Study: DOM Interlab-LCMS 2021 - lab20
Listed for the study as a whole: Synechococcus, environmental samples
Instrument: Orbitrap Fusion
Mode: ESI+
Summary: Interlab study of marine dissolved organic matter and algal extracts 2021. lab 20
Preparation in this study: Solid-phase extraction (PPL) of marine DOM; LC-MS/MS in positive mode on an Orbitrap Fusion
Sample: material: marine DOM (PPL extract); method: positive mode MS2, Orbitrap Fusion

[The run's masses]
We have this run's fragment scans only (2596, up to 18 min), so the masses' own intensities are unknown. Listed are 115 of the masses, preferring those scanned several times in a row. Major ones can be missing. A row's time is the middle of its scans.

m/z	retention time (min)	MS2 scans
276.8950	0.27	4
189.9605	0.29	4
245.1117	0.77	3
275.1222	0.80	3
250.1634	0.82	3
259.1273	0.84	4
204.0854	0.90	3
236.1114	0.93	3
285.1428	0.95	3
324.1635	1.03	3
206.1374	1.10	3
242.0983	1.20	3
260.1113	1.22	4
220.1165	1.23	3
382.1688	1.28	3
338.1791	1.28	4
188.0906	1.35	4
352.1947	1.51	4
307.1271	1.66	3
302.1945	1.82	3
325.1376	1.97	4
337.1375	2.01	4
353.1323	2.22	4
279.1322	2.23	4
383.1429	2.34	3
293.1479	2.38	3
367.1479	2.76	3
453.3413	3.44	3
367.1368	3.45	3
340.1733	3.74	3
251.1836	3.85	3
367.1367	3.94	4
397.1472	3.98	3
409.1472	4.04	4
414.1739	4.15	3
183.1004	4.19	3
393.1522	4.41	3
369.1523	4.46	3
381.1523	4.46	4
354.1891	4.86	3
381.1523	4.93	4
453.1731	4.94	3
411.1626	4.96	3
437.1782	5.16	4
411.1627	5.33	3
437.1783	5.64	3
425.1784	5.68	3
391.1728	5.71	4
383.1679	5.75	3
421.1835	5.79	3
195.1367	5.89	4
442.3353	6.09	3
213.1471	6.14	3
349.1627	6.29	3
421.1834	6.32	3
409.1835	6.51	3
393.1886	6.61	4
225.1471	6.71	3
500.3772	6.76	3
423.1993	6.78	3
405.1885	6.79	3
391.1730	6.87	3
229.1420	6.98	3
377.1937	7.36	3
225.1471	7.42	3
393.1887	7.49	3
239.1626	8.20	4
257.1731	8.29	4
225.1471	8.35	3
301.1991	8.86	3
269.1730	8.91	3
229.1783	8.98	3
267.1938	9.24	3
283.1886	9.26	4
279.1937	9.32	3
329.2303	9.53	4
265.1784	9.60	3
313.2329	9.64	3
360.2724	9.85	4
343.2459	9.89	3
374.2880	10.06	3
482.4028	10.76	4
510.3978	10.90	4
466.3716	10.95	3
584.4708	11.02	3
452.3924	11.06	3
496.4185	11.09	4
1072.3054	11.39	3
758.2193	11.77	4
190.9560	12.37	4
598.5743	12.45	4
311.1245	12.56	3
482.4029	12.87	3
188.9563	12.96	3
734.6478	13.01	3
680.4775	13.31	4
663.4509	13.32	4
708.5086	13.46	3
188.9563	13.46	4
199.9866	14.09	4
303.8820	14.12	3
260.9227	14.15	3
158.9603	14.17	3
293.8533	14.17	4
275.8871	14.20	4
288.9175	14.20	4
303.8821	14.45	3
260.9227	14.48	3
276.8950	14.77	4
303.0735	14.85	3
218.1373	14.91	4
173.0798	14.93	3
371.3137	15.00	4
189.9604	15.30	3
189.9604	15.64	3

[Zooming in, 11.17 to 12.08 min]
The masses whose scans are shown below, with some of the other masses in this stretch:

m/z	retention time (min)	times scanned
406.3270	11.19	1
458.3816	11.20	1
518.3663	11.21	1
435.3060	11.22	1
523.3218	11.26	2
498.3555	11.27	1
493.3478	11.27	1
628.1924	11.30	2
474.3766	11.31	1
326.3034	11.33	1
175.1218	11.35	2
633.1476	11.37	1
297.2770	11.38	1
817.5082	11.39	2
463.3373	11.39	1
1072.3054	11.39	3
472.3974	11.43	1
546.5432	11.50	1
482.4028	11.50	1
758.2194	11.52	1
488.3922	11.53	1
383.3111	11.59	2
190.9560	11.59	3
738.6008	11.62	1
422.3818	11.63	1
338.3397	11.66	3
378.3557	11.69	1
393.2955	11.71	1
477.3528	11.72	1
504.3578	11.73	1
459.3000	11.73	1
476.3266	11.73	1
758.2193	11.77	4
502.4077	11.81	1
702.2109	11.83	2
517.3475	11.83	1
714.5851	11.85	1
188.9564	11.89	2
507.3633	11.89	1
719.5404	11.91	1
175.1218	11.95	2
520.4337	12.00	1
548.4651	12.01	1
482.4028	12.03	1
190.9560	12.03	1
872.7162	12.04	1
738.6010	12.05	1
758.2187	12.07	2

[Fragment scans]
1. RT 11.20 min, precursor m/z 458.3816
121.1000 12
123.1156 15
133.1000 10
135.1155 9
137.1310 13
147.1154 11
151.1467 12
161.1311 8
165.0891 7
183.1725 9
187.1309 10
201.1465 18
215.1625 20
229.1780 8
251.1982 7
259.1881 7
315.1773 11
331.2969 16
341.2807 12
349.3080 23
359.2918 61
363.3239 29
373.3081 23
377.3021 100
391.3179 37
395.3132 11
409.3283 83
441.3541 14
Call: C26H52NO5+; most likely C26H48O5 as [M+NH4]+. No structure assigned. Confidence 0.88.
Assigned peaks:
121.1000: C9H13+
123.1156: C9H15+
133.1000: C10H13+
135.1155: C10H15+
137.1310: C10H17+
147.1154: C11H15+
151.1467: C11H19+
161.1311: C12H17+
165.0891: C10H13O2+
183.1725: C12H23O+
187.1309: C10H19O3+
201.1465: C11H21O3+
215.1625: C12H23O3+
229.1780: C13H25O3+
251.1982: C16H27O2+
259.1881: C14H27O4+
331.2969: C23H39O+
341.2807: C24H37O+
349.3080: C23H41O2+
359.2918: C24H39O2+
363.3239: C24H43O2+
373.3081: C25H41O2+
377.3021: C24H41O3+
391.3179: C25H43O3+
395.3132: C24H43O4+
409.3283: C25H45O4+
441.3541: C26H49O5+

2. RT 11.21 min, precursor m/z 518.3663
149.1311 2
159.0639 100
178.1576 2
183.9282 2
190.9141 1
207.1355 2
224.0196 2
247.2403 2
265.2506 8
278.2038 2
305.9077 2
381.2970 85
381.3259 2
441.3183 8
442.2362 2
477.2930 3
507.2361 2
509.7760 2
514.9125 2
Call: C27H52NO8+; most likely C27H48O8 as [M+NH4]+. No structure assigned. Confidence 0.98.
Assigned peaks:
159.0639: C7H11O4+
265.2506: C18H33O+
381.2970: C23H41O4+
441.3183: C25H45O6+
Chance of each structure for C27H48O8 [M+NH4]+:
2,3-diacetyloxypropyl 12-acetyloxyoctadecanoate, CCCCCCC(CCCCCCCCCCC(=O)OCC(COC(C)=O)OC(C)=O)OC(C)=O: 45%
1,3-diacetyloxypropan-2-yl 12-acetyloxyoctadecanoate, CCCCCCC(CCCCCCCCCCC(=O)OC(COC(C)=O)COC(C)=O)OC(C)=O: 7%
CCCCCCCC(CCCCCCCCCC(=O)OCC(COC(C)=O)OC(C)=O)OC(C)=O: 6%
2,3-diacetyloxypropyl 9-acetyloxyoctadecanoate, CCCCCCCCCC(CCCCCCCC(=O)OCC(COC(C)=O)OC(C)=O)OC(C)=O: 4%
1,3-diacetyloxypropan-2-yl 10-acetyloxyoctadecanoate, CCCCCCCCC(CCCCCCCCC(=O)OC(COC(C)=O)COC(C)=O)OC(C)=O: 3%
other: 35%

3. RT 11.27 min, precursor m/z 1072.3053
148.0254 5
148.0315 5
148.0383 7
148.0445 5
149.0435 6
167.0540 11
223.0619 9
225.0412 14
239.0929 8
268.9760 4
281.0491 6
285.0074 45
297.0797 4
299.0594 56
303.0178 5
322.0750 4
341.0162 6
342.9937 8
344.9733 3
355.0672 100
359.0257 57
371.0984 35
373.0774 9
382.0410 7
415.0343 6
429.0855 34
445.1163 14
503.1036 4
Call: Likely siloxane background ion. Confidence 0.95.

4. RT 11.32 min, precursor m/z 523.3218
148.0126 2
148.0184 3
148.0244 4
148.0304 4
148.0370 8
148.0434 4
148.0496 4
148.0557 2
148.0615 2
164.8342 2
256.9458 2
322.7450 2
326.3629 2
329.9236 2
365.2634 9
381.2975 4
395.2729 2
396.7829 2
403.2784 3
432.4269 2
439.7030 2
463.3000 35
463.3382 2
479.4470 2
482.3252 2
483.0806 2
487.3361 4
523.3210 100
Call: Appears at about the same time as scan 2, and the two masses fit one molecule, C27H48O8, as [M+NH4]+ there and [M+Na]+ here. That would make the ion C27H48NaO8+.
Assigned peaks:
365.2634: C20H38NaO4+
381.2975: C23H41O4+
395.2729: C21H40NaO5+
403.2784: C23H40NaO4+
463.3000: C25H44NaO6+
523.3210: C27H48NaO8+ precursor
Chance of each structure for C27H48O8 [M+Na]+:
2,3-diacetyloxypropyl 12-acetyloxyoctadecanoate, CCCCCCC(CCCCCCCCCCC(=O)OCC(COC(C)=O)OC(C)=O)OC(C)=O: 25%
1,3-diacetyloxypropan-2-yl 12-acetyloxyoctadecanoate, CCCCCCC(CCCCCCCCCCC(=O)OC(COC(C)=O)COC(C)=O)OC(C)=O: 8%
CCCCCCCC(CCCCCCCCCC(=O)OCC(COC(C)=O)OC(C)=O)OC(C)=O: 6%
2,3-diacetyloxypropyl 10-acetyloxyoctadecanoate, CCCCCCCCC(CCCCCCCCC(=O)OCC(COC(C)=O)OC(C)=O)OC(C)=O: 3%
other: 58%

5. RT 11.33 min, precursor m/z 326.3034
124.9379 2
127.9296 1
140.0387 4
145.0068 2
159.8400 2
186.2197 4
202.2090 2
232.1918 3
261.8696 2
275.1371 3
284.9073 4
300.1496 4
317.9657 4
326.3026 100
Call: Ion formula C20H40NO2+; adduct and structure open.

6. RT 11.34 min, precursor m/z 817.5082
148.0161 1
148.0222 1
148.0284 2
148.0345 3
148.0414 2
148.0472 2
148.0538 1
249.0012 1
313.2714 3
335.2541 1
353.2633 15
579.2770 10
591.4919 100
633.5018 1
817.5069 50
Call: A weak lead: SQDG 32:0, C41H78O12S, [M+Na]+. Confidence 0.62.
Assigned peaks:
353.2633: C19H38NaO4+
817.5069: C41H78NaO12S+ precursor

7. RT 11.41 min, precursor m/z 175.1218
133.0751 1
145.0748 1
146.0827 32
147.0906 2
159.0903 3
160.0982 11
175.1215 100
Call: C11H15N2+; most likely C11H14N2 as [M+H]+. No structure assigned. Confidence 0.91.
Assigned peaks:
146.0827: C9H10N2+•
147.0906: C9H11N2+
159.0903: C10H11N2+
160.0982: C10H12N2+•
175.1215: C11H15N2+ precursor
Chance of each structure:
6-methyl-2-propyl-1H-benzimidazole, CCCc1nc2ccc(C)cc2[nH]1 as [M+H]+: 19%
1-ethyl-2,3-dimethylbenzimidazol-3-ium, CCn1c(C)[n+](C)c2ccccc21 as [M]+: 3%
other: 78%

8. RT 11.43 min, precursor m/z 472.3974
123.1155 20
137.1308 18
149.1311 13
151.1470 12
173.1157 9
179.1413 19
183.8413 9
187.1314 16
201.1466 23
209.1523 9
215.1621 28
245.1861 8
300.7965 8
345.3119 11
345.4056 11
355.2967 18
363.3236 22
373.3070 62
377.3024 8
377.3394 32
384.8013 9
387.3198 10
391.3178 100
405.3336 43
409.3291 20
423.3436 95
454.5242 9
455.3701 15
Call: C27H54NO5+; most likely C27H50O5 as [M+NH4]+. No structure assigned. Confidence 0.94.
Assigned peaks:
123.1155: C9H15+
137.1308: C10H17+
149.1311: C11H17+
151.1470: C11H19+
173.1157: C9H17O3+
179.1413: C12H19O+
187.1314: C10H19O3+
201.1466: C11H21O3+
209.1523: C13H21O2+
215.1621: C12H23O3+
345.3119: C24H41O+
355.2967: C25H39O+
363.3236: C24H43O2+
373.3070: C25H41O2+
377.3024: C24H41O3+
377.3394: C25H45O2+
391.3178: C25H43O3+
405.3336: C26H45O3+
409.3291: C25H45O4+
423.3436: C26H47O4+
455.3701: C27H51O5+

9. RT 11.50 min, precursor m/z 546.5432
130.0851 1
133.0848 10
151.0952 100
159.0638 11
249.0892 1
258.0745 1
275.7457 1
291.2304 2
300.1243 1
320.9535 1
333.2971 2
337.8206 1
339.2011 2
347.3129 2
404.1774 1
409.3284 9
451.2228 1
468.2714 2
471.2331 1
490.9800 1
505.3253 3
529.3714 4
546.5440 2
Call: Low-mass fragments fit 159.0638 C7H11O4+, 151.0952 C6H15O4+, 133.0848 C6H13O3+.

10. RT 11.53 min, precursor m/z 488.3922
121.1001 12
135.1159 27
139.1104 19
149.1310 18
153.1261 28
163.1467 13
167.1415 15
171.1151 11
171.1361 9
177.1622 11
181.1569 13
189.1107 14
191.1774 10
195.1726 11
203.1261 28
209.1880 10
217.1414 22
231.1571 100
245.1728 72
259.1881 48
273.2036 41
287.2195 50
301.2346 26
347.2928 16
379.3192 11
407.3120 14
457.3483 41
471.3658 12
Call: C27H54NO6+; most likely C27H50O6 as [M+NH4]+. No structure assigned. Confidence 0.91.
Assigned peaks:
121.1001: C9H13+
135.1159: C10H15+
139.1104: C9H15O+
149.1310: C11H17+
153.1261: C10H17O+
163.1467: C12H19+
167.1415: C11H19O+
171.1151: C13H15+
171.1361: C10H19O2+
177.1622: C13H21+
181.1569: C12H21O+
189.1107: C9H17O4+
191.1774: C14H23+
195.1726: C13H23O+
203.1261: C10H19O4+
209.1880: C14H25O+
217.1414: C11H21O4+
231.1571: C12H23O4+
245.1728: C13H25O4+
259.1881: C14H27O4+
273.2036: C15H29O4+
287.2195: C16H31O4+
301.2346: C17H33O4+
407.3120: C25H43O4+
457.3483: C26H49O6+

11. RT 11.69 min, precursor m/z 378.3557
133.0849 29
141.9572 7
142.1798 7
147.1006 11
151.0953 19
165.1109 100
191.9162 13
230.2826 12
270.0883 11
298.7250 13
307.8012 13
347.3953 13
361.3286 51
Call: Tentative composition C21H48NO4+. Confidence 0.55.
Assigned peaks:
147.1006: C7H15O3+
151.0953: C6H15O4+
165.1109: C7H17O4+
361.3286: C21H45O4+

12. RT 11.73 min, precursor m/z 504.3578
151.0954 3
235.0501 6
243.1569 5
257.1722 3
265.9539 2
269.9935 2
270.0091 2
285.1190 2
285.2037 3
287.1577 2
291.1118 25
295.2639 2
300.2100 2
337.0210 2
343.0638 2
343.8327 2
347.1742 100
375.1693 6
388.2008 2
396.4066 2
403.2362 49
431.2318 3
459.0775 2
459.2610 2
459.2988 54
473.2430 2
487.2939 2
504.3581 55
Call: [M+NH4]+ of C30H47O3P; best candidate, uncertain: bis(2,4-ditert-butylphenyl) ethyl phosphite, CCOP(Oc1ccc(C(C)(C)C)cc1C(C)(C)C)Oc1ccc(C(C)(C)C)cc1C(C)(C)C. Confidence 0.61.
Assigned peaks:
235.0501: C12H12O3P+
291.1118: C16H20O3P+
347.1742: C20H28O3P+
403.2362: C24H36O3P+
459.2988: C28H44O3P+
504.3581: C30H51NO3P+ precursor
Chance of each structure for C30H47O3P [M+NH4]+:
bis(2,4-ditert-butylphenyl) ethyl phosphite, CCOP(Oc1ccc(C(C)(C)C)cc1C(C)(C)C)Oc1ccc(C(C)(C)C)cc1C(C)(C)C: 61%
other: 39%

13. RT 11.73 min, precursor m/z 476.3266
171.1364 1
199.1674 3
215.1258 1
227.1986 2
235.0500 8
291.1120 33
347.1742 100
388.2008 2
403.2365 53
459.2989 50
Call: Tentative composition C28H47NO3P+. Confidence 0.72. Likely class: Benzene and substituted derivatives.
Assigned peaks:
235.0500: C12H12O3P+
291.1120: C16H20O3P+
347.1742: C20H28O3P+
403.2365: C24H36O3P+
459.2989: C28H44O3P+
Chance of each structure for C28H43O3P [M+NH4]+:
bis(2,4-ditert-butylphenyl) hydrogen phosphite, CC(C)(C)c1ccc(OP(O)Oc2ccc(C(C)(C)C)cc2C(C)(C)C)c(C(C)(C)C)c1: 44%
other: 56%

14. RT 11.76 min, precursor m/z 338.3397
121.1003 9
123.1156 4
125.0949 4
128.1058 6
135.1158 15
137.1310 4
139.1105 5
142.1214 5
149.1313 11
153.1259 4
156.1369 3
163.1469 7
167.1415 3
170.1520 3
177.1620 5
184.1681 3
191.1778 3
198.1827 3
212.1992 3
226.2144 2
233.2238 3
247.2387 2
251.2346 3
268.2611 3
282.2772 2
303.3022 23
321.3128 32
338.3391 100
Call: Tentative: FA 22:1 amide (C22H43NO, [M+H]+). Double-bond position and branching are not determined. Compound class: fatty acid amide.
Assigned peaks:
121.1003: C9H13+
123.1156: C9H15+
128.1058: C7H14NO+
135.1158: C10H15+
137.1310: C10H17+
139.1105: C9H15O+
142.1214: C8H16NO+
149.1313: C11H17+
153.1259: C10H17O+
156.1369: C9H18NO+
163.1469: C12H19+
167.1415: C11H19O+
170.1520: C10H20NO+
177.1620: C13H21+
184.1681: C11H22NO+
198.1827: C12H24NO+
212.1992: C13H26NO+
226.2144: C14H28NO+
251.2346: C17H31O+
268.2611: C17H34NO+
282.2772: C18H36NO+
303.3022: C22H39+
321.3128: C22H41O+
338.3391: C22H44NO+ precursor

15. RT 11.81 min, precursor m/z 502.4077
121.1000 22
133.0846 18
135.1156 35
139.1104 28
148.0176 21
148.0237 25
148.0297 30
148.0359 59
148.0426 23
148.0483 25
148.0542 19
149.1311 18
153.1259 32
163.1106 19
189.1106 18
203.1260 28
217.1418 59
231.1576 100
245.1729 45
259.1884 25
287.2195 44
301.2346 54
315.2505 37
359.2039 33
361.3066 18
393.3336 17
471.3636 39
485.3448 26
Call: Tentative composition C28H56NO6+. Confidence 0.82.
Assigned peaks:
121.1000: C9H13+
135.1156: C10H15+
139.1104: C9H15O+
149.1311: C11H17+
153.1259: C10H17O+
163.1106: C11H15O+
189.1106: C9H17O4+
203.1260: C10H19O4+
217.1418: C11H21O4+
231.1576: C12H23O4+
245.1729: C13H25O4+
259.1884: C14H27O4+
287.2195: C16H31O4+
301.2346: C17H33O4+
315.2505: C18H35O4+
393.3336: C25H45O3+
471.3636: C27H51O6+

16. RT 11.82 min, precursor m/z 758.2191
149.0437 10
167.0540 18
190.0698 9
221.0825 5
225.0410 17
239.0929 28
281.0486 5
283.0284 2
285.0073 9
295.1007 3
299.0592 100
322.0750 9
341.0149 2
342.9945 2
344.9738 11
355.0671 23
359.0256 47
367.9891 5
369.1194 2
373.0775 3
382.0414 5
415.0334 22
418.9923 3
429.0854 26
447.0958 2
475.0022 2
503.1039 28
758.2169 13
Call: Likely siloxane background ion. Confidence 0.95.

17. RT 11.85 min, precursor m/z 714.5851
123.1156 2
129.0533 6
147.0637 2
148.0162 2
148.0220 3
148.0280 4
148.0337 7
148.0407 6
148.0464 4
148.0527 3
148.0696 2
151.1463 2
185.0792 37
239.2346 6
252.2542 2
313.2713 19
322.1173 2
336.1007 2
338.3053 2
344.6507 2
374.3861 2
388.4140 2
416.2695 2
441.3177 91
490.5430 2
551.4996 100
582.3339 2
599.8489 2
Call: C41H80NO8+; most likely C41H76O8 as [M+NH4]+. No structure assigned. Confidence 0.93. Likely class: Glycerolipids.
Assigned peaks:
129.0533: C6H9O3+
185.0792: C9H13O4+
239.2346: C16H31O+
313.2713: C19H37O3+
441.3177: C25H45O6+
551.4996: C35H67O4+

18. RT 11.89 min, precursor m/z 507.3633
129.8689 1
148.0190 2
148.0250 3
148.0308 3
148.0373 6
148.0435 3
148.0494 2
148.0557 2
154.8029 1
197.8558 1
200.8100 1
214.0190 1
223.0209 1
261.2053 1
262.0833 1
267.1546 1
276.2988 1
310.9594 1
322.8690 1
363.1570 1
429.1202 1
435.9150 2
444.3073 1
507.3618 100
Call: Tentative composition C28H52NaO6+. This ion alone may not settle the call.

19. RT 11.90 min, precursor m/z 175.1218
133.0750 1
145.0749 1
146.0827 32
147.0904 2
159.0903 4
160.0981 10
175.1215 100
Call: C11H15N2+; most likely C11H14N2 as [M+H]+. No structure assigned. Confidence 0.91.
Assigned peaks:
146.0827: C9H10N2+•
147.0904: C9H11N2+
159.0903: C10H11N2+
160.0981: C10H12N2+•
175.1215: C11H15N2+ precursor
Chance of each structure:
6-methyl-2-propyl-1H-benzimidazole, CCCc1nc2ccc(C)cc2[nH]1 as [M+H]+: 19%
1-ethyl-2,3-dimethylbenzimidazol-3-ium, CCn1c(C)[n+](C)c2ccccc21 as [M]+: 3%
other: 78%

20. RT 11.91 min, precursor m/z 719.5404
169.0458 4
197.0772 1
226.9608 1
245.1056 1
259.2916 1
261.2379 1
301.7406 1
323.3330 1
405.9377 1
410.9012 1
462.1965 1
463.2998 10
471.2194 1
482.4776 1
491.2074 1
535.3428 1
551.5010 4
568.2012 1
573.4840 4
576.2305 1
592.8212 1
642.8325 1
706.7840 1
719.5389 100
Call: Elutes with scan 17, and together they fit one molecule, C41H76O8, as [M+NH4]+ there and [M+Na]+ here. That would make the ion C41H76NaO8+.
Assigned peaks:
169.0458: C6H10NaO4+
197.0772: C8H14NaO4+
463.2998: C25H44NaO6+
573.4840: C37H65O4+
719.5389: C41H76NaO8+ precursor

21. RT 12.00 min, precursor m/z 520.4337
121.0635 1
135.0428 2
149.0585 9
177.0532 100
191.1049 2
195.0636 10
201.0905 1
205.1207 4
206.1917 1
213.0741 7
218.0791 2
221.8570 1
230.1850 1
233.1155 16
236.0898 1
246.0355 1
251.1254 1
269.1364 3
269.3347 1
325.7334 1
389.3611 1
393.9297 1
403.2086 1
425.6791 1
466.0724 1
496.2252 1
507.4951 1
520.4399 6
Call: C32H58NO4+; most likely C32H54O4 as [M+NH4]+. No structure assigned. Confidence 0.94.
Assigned peaks:
149.0585: C9H9O2+
177.0532: C10H9O3+
195.0636: C10H11O4+
205.1207: C13H17O2+
233.1155: C14H17O3+

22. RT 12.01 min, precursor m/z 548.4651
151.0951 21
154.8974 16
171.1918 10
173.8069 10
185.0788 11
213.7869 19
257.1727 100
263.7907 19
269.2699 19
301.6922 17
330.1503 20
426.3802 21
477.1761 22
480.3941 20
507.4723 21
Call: Low-mass fragments fit 151.0951 C6H15O4+. Formula candidates: C34H62NO4+, score 0.19.

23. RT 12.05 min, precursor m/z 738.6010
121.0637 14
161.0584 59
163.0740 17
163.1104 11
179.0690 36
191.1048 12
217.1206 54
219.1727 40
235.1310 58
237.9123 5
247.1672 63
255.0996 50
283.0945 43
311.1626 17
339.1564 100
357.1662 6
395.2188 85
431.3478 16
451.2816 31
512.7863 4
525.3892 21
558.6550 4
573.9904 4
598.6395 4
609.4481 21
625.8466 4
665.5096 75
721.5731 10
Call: Neutral losses: NH3 to 721.5731. Low-mass fragments fit 163.1104 C11H15O+, 121.0637 C8H9O+.

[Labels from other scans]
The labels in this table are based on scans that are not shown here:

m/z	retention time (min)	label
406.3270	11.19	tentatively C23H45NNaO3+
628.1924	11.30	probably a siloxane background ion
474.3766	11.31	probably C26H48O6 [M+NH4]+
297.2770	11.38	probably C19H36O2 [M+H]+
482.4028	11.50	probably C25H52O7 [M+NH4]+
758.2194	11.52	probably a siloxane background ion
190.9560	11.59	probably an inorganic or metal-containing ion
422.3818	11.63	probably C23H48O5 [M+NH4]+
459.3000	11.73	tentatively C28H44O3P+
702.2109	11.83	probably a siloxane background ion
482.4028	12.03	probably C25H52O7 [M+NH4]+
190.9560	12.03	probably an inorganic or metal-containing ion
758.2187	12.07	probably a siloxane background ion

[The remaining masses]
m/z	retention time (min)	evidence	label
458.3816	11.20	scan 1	probably C26H48O5 [M+NH4]+
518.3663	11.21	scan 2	probably C27H48O8 [M+NH4]+
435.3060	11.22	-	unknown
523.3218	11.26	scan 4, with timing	probably [M+Na]+ of the molecule that gives 518.3663 (C27H48O8)
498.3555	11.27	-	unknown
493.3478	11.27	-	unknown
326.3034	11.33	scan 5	probably C20H40NO2+
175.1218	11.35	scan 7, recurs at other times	probably C11H14N2 [M+H]+ (perhaps background, or a peak's tail)
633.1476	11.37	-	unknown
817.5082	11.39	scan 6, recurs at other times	tentatively SQDG 32:0, C41H78O12S [M+Na]+ (perhaps background, or a peak's tail)
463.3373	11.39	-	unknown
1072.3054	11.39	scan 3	probably a siloxane background ion
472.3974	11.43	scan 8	probably C27H50O5 [M+NH4]+
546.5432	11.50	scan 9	unknown
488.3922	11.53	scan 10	probably C27H50O6 [M+NH4]+
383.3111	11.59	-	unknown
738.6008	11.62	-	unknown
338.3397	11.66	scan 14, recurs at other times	tentatively FA 22:1 amide or an isomer, C22H43NO [M+H]+, usually a lab contaminant (perhaps background, or a peak's tail)
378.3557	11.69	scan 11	tentatively C21H48NO4+
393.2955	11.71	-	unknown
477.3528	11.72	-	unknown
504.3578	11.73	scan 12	tentatively bis(2,4-ditert-butylphenyl) ethyl phosphite, C30H47O3P [M+NH4]+, usually a lab contaminant
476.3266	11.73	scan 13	tentatively C28H47NO3P+
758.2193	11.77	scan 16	probably a siloxane background ion
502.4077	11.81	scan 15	tentatively C28H56NO6+
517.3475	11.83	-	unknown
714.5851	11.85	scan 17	probably C41H76O8 [M+NH4]+
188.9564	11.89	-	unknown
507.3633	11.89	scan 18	tentatively C28H52NaO6+
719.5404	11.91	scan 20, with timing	probably [M+Na]+ of the molecule that gives 714.5851 (C41H76O8)
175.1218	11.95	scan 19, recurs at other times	probably C11H14N2 [M+H]+ (perhaps background, or a peak's tail)
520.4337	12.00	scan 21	probably C32H54O4 [M+NH4]+
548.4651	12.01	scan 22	unknown
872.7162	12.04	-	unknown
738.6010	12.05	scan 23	unknown

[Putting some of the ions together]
- At 11.21 min, 2 masses probably come from one molecule, C27H48O8: 518.3663 [M+NH4]+ and 523.3218 [M+Na]+.
- At 11.85 min, 2 masses probably come from one molecule, C41H76O8: 714.5851 [M+NH4]+ and 719.5404 [M+Na]+.